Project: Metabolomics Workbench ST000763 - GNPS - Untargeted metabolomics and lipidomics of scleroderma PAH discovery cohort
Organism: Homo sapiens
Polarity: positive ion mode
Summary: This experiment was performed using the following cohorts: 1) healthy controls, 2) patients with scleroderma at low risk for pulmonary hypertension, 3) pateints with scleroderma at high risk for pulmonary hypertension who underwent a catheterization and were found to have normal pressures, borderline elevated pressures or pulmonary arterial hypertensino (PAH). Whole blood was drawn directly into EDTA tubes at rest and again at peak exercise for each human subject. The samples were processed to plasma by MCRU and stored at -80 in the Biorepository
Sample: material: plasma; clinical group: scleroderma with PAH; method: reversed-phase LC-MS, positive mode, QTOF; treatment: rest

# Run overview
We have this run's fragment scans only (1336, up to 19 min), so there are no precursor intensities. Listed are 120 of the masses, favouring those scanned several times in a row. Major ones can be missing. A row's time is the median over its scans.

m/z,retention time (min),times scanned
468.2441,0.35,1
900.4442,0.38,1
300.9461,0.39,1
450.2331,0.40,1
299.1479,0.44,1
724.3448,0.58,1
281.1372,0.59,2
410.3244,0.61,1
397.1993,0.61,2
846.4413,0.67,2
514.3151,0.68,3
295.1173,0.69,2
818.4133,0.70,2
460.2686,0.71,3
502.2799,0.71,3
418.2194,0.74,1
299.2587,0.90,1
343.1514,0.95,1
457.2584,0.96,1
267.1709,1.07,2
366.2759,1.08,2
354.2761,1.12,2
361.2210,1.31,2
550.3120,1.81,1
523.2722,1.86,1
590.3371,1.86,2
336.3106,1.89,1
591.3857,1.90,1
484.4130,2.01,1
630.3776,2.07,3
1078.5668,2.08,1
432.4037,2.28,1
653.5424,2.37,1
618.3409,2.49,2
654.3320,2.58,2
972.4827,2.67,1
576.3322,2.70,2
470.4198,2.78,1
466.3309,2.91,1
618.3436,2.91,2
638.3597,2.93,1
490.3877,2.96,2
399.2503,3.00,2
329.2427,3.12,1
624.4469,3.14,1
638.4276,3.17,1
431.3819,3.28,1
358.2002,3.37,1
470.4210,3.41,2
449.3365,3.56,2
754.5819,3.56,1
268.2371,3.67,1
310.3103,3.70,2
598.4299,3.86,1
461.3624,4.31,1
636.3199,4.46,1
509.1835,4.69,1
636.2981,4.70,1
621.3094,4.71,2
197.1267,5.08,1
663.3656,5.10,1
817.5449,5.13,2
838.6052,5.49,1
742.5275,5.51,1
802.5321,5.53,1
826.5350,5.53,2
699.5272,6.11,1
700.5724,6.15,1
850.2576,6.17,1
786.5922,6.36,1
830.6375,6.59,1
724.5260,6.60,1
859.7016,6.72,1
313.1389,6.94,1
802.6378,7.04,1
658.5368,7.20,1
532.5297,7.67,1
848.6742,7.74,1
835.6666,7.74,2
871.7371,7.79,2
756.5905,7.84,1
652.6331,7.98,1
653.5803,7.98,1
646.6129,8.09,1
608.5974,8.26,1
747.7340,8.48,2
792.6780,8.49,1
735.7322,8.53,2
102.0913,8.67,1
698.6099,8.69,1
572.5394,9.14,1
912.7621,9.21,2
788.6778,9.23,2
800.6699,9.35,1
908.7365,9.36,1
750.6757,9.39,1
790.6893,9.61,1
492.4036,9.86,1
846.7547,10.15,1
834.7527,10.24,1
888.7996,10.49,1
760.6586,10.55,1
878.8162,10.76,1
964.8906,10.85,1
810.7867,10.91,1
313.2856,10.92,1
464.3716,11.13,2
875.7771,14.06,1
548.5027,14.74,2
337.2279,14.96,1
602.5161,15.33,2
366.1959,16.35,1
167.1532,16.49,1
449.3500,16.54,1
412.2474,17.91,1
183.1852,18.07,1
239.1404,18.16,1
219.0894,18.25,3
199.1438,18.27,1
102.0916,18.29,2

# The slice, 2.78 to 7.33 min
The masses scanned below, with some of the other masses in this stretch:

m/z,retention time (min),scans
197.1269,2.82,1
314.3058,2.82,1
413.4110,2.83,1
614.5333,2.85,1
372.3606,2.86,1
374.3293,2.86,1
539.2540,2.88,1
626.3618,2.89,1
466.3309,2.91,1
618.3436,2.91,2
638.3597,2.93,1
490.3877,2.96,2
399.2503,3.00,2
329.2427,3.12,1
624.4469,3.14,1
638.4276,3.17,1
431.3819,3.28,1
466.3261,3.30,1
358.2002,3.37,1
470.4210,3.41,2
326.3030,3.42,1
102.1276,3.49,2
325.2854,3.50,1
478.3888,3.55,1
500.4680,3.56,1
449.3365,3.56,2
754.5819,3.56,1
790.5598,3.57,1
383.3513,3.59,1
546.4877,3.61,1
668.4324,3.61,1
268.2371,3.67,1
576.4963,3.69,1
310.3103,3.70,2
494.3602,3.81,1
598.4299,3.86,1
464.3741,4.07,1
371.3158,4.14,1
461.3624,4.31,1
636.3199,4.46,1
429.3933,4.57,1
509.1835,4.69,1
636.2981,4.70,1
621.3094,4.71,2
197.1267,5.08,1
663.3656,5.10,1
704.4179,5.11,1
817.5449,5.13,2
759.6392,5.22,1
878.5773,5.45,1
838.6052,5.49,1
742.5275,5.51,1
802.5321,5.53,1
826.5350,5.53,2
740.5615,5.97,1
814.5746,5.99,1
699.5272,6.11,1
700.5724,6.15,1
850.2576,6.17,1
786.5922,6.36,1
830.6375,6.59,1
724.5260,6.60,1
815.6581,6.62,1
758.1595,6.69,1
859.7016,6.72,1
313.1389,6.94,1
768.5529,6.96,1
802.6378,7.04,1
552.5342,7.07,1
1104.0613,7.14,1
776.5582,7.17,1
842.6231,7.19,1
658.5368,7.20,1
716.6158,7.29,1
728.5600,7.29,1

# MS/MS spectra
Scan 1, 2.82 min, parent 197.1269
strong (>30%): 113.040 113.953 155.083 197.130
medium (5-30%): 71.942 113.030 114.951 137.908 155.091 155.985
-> Tentative composition C10H17N2O2+. A better scan would help confirm this.

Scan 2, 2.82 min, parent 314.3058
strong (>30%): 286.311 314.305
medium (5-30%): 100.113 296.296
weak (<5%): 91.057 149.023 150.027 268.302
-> Ion C19H40NO2+, likely [M+H]+ of C19H39NO2; structure open. A better scan would help confirm this.
Structure candidates for C19H39NO2 [M+H]+, most likely first: 13% N-(1-hydroxyoctadecan-2-yl)formamide, CCCCCCCCCCCCCCCCC(CO)NC=O; 87% other
Peak formulas, by exact mass: 100.113 C6H14N+; 286.311 C18H40NO+ loss of CO; 296.296 C19H38NO+ loss of H2O; 314.305 C19H40NO2+ precursor

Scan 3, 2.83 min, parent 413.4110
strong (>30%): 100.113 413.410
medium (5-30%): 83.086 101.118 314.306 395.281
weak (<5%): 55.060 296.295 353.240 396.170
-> Fragments with one fitting formula: 100.113 C6H14N+, 83.086 C6H11+. Formula candidates: C25H53N2O2+ 0.11.

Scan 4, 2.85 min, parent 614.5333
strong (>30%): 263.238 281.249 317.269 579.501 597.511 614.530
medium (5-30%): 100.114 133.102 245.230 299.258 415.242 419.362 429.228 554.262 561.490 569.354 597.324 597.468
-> Ion C36H72NO6+, likely [M+NH4]+ of C36H68O6; structure open.
Peak formulas, by exact mass: 133.102 C10H13+; 263.238 C18H31O+; 281.249 C18H33O2+; 299.258 C18H35O3+; 317.269 C18H37O4+; 561.490 C36H65O4+ loss of 2 H2O + NH3; 579.501 C36H67O5+ loss of H2O + NH3; 597.511 C36H69O6+ loss of NH3; 614.530 C36H72NO6+ precursor

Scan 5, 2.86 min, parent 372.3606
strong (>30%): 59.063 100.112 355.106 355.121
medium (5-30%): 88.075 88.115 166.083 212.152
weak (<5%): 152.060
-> Fragments with one fitting formula: 100.112 C6H14N+, 88.075 C4H10NO+.

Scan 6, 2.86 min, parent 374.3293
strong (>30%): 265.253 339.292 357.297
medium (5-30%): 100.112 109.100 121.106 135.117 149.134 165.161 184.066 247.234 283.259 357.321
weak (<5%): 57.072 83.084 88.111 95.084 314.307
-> Mass differences fit H2O + NH3 to 339.292. Fragments with one fitting formula: 135.117 C10H15+, 100.112 C6H14N+.

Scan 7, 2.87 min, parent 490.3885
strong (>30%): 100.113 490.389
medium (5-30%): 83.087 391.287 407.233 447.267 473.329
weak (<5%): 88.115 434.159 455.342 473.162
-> Tentative composition C30H52NO4+. A better scan would help confirm this.
Peak formulas, by exact mass: 83.087 C6H11+; 100.113 C6H14N+; 391.287 C24H39O4+ loss of C6H13N; 490.389 C30H52NO4+ precursor

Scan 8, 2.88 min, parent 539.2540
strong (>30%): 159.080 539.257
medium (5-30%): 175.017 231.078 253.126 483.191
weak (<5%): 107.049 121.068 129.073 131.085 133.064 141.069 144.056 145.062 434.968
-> Mass differences fit C4H8 to 483.191. Fragments with one fitting formula: 131.085 C10H11+.

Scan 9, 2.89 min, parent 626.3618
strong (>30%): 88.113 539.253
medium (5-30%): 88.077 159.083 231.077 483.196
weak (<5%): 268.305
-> Fragments with one fitting formula: 88.113 C5H14N+, 88.077 C4H10NO+.

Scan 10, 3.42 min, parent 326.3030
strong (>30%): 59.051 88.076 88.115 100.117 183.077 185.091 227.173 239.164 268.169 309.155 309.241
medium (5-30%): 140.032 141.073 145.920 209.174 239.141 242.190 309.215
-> Fragments with one fitting formula: 88.076 C4H10NO+.

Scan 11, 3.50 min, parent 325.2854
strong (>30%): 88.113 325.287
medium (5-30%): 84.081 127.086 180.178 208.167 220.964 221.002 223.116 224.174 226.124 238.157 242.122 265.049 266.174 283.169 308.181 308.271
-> Tentative composition C19H37N2O2+.

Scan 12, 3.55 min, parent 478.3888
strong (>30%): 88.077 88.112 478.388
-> The ion is C29H52NO4+. A better scan would help confirm this.
Peak formulas, by exact mass: 88.112 C5H14N+; 478.388 C29H52NO4+ precursor

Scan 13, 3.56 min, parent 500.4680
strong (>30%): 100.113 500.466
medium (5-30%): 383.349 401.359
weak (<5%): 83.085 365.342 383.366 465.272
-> Formula candidates: C30H62NO4+ 0.60. Under C30H62NO4+: fragments: 383.366 C28H47+, 83.085 C6H11+.

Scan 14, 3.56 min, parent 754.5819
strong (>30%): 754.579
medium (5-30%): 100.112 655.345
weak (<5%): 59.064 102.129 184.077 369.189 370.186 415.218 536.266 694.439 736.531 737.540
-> Fragments with one fitting formula: 102.129 C6H16N+, 100.112 C6H14N+.

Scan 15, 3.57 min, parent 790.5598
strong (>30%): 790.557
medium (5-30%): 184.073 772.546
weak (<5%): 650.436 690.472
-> Tentative composition C42H81NO10P+.
Peak formulas, by exact mass: 184.073 C5H15NO4P+; 650.436 C33H65NO9P+; 690.472 C36H69NO9P+; 772.546 C42H79NO9P+ loss of H2O; 790.557 C42H81NO10P+ precursor

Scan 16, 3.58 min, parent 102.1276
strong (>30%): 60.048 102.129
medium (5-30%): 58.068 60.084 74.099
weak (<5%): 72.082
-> Tentative composition C6H16N+.

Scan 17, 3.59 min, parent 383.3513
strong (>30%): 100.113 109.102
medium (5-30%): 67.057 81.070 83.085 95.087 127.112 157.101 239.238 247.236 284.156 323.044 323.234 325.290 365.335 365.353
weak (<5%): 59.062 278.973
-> Tentative composition C24H47O3+.

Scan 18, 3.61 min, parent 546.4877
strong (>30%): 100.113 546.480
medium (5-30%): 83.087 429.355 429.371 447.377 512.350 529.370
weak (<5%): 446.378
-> Formula candidates: C35H64NO3+ 0.54. If right, neutral C35H63NO3, [M+H]+. Under C35H64NO3+: fragments: 429.371 C29H49O2+, 100.113 C6H14N+, 83.087 C6H11+.

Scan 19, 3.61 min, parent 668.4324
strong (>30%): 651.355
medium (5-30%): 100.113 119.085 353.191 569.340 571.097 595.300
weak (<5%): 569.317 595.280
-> Fragments with one fitting formula: 119.085 C9H11+, 100.113 C6H14N+.

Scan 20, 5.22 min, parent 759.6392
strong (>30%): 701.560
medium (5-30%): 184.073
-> Ion C43H88N2O6P+, likely [M+H]+ of C43H87N2O6P; structure open.
Peak formulas, by exact mass: 184.073 C5H15NO4P+; 701.560 C39H78N2O6P+ loss of C4H10

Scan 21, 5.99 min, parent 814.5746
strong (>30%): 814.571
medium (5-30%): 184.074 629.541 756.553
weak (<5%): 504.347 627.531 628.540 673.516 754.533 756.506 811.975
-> Tentatively the lipid PC O-40:8;O (C48H82NO8P, [M+H-H2O]+).
Peak formulas, by exact mass: 184.074 C5H15NO4P+; 628.540 C37H75NO4P+; 814.571 C48H81NO7P+ precursor

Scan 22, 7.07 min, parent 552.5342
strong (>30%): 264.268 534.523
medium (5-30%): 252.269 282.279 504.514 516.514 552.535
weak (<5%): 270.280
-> Fragments are those of a ceramide. Mass fits Cer 18:1;O2/17:0, C35H69NO3, as [M+H]+. Double-bond positions are not determined.
Peak formulas, by exact mass: 252.269 C17H34N+; 264.268 C18H34N+; 270.280 C17H36NO+; 282.279 C18H36NO+; 504.514 C34H66NO+ loss of CH4O2; 516.514 C35H66NO+ loss of 2 H2O; 534.523 C35H68NO2+ loss of H2O; 552.535 C35H70NO3+ precursor

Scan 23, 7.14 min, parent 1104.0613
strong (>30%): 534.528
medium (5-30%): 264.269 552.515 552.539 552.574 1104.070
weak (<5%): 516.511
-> Appears at about the same time as scan 22, and together they fit one molecule, C35H69NO3, as [M+H]+ there and [2M+H]+ here. That would make the ion C70H139N2O6+.

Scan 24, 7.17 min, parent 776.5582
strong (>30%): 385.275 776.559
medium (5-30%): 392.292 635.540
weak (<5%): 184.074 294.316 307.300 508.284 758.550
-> Tentatively the lipid PE O-40:7 (C45H78NO7P, [M+H]+).
Peak formulas, by exact mass: 184.074 C5H15NO4P+; 392.292 C20H43NO4P+; 508.284 C27H43NO6P+; 635.540 C43H71O3+; 758.550 C45H77NO6P+ loss of H2O; 776.559 C45H79NO7P+ precursor

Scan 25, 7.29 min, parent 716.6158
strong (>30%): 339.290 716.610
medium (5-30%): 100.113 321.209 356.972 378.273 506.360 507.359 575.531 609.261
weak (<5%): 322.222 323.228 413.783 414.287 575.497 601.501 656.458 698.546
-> Fragments with one fitting formula: 100.113 C6H14N+.

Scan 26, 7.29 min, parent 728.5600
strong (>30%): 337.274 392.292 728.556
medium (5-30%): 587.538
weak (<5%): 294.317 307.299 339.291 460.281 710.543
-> Tentatively the lipid PE O-36:3 (C41H78NO7P, [M+H]+).
Peak formulas, by exact mass: 294.317 C20H40N+; 307.299 C21H39O+; 337.274 C21H37O3+; 392.292 C20H43NO4P+; 460.281 C23H43NO6P+; 587.538 C39H71O3+; 728.556 C41H79NO7P+ precursor

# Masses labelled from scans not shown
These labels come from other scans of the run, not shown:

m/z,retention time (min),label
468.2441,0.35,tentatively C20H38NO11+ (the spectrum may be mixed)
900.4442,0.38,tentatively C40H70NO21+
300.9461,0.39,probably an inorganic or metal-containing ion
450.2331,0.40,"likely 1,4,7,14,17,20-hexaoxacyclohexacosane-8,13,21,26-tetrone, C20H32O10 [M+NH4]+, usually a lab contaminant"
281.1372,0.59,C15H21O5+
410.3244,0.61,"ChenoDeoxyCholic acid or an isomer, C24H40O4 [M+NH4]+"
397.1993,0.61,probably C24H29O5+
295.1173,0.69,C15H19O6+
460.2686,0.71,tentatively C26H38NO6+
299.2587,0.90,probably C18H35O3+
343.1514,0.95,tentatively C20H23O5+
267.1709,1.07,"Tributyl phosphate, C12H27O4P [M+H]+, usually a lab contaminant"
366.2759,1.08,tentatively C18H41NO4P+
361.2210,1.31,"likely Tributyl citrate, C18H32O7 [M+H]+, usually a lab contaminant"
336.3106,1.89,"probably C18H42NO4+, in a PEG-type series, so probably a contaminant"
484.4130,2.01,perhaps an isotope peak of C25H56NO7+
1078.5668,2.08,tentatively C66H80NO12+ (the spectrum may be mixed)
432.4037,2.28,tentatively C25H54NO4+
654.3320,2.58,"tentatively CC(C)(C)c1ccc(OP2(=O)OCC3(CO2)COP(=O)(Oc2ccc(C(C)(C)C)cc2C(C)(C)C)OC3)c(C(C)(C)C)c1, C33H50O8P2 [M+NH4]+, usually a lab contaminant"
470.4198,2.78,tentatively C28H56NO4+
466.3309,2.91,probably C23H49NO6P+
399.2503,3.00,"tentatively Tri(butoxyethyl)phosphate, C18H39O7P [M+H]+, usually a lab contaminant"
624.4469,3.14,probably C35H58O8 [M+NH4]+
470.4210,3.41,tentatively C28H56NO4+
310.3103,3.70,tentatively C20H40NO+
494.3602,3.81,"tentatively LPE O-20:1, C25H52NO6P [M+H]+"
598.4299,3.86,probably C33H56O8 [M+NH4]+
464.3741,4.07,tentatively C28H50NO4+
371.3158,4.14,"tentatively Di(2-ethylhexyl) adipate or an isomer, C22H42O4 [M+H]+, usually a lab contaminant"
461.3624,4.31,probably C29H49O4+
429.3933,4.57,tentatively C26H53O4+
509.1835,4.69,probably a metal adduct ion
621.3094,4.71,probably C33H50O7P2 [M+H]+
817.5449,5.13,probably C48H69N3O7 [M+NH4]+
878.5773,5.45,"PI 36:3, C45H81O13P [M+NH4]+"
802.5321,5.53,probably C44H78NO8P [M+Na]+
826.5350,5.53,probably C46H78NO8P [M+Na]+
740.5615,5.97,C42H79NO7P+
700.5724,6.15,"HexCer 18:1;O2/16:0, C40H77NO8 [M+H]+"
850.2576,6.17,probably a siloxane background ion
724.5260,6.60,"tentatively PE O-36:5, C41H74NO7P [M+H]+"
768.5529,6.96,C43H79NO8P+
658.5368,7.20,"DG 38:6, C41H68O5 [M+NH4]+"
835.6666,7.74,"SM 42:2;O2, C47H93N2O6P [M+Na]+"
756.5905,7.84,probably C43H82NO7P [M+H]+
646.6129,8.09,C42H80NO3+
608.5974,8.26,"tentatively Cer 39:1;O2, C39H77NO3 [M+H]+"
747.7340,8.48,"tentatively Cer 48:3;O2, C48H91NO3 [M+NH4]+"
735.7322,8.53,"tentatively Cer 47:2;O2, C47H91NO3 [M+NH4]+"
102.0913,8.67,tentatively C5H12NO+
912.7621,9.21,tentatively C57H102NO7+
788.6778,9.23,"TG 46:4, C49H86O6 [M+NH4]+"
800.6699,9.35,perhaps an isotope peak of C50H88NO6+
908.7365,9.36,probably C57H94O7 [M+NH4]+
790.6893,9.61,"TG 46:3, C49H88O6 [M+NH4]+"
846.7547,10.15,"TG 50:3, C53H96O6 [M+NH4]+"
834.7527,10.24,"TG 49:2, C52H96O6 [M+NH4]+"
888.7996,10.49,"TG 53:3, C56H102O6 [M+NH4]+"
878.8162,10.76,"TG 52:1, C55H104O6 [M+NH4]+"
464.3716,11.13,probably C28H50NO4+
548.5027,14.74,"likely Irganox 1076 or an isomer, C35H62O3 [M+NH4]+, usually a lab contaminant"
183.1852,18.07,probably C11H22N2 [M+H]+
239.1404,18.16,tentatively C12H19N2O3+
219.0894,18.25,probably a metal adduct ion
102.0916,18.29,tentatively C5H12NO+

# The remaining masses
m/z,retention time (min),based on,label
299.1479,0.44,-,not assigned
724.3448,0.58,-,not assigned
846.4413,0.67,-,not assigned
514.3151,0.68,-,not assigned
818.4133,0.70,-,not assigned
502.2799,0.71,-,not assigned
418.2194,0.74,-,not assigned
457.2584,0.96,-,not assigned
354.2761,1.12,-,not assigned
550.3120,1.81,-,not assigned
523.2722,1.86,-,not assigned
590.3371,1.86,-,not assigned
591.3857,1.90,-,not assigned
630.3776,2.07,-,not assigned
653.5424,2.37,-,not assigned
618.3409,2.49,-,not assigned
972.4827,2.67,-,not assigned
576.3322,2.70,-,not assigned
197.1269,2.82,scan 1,tentatively C10H17N2O2+
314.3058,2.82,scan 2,probably C19H39NO2 [M+H]+
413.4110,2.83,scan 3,not assigned
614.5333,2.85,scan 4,probably C36H68O6 [M+NH4]+
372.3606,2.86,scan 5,not assigned
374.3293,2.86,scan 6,not assigned
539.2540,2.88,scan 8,not assigned
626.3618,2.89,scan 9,not assigned
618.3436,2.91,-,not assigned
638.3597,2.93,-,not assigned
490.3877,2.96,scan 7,tentatively C30H52NO4+
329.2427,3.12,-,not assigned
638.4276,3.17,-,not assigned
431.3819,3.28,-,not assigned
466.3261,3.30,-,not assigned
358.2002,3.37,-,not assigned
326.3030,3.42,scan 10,not assigned
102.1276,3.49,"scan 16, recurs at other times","tentatively C6H16N+ (perhaps background, or a peak's tail)"
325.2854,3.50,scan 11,tentatively C19H37N2O2+
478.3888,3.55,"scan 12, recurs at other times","probably C29H52NO4+ (perhaps background, or a peak's tail)"
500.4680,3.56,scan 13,not assigned
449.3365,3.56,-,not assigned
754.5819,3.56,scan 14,not assigned
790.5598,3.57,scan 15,tentatively C42H81NO10P+
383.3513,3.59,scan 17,tentatively C24H47O3+
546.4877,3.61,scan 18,not assigned
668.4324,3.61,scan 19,not assigned
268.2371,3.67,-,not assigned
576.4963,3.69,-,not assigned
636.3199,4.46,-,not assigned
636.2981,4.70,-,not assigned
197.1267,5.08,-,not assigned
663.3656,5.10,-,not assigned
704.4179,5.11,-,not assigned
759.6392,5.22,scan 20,probably C43H87N2O6P [M+H]+
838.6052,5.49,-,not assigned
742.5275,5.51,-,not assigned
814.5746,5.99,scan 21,"tentatively PC O-40:8;O, C48H82NO8P [M+H-H2O]+"
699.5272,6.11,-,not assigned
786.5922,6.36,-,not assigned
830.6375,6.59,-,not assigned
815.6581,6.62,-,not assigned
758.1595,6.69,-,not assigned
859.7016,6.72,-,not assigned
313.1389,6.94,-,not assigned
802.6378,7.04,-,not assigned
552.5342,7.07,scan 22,"Cer 18:1;O2/17:0, C35H69NO3 [M+H]+"
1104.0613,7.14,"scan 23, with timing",probably [2M+H]+ of the molecule that gives 552.5342 (Cer 18:1;O2/17:0)
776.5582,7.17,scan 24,"tentatively PE O-40:7, C45H78NO7P [M+H]+"
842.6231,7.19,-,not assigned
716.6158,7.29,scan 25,not assigned
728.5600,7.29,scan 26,"tentatively PE O-36:3, C41H78NO7P [M+H]+"
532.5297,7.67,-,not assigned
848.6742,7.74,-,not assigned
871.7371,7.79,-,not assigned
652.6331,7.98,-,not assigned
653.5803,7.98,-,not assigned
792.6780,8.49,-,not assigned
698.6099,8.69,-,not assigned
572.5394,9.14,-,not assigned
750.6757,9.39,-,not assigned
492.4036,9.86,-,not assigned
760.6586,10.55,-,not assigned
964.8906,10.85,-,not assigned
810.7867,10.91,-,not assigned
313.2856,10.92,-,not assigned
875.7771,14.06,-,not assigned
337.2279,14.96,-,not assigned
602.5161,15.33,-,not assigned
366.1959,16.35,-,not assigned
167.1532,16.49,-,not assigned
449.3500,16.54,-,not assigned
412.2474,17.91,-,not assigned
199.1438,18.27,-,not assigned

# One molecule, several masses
- At 7.07 min, 2 masses probably come from one molecule, Cer 18:1;O2/17:0 (C35H69NO3): 552.5342 [M+H]+ and 1104.0613 [2M+H]+.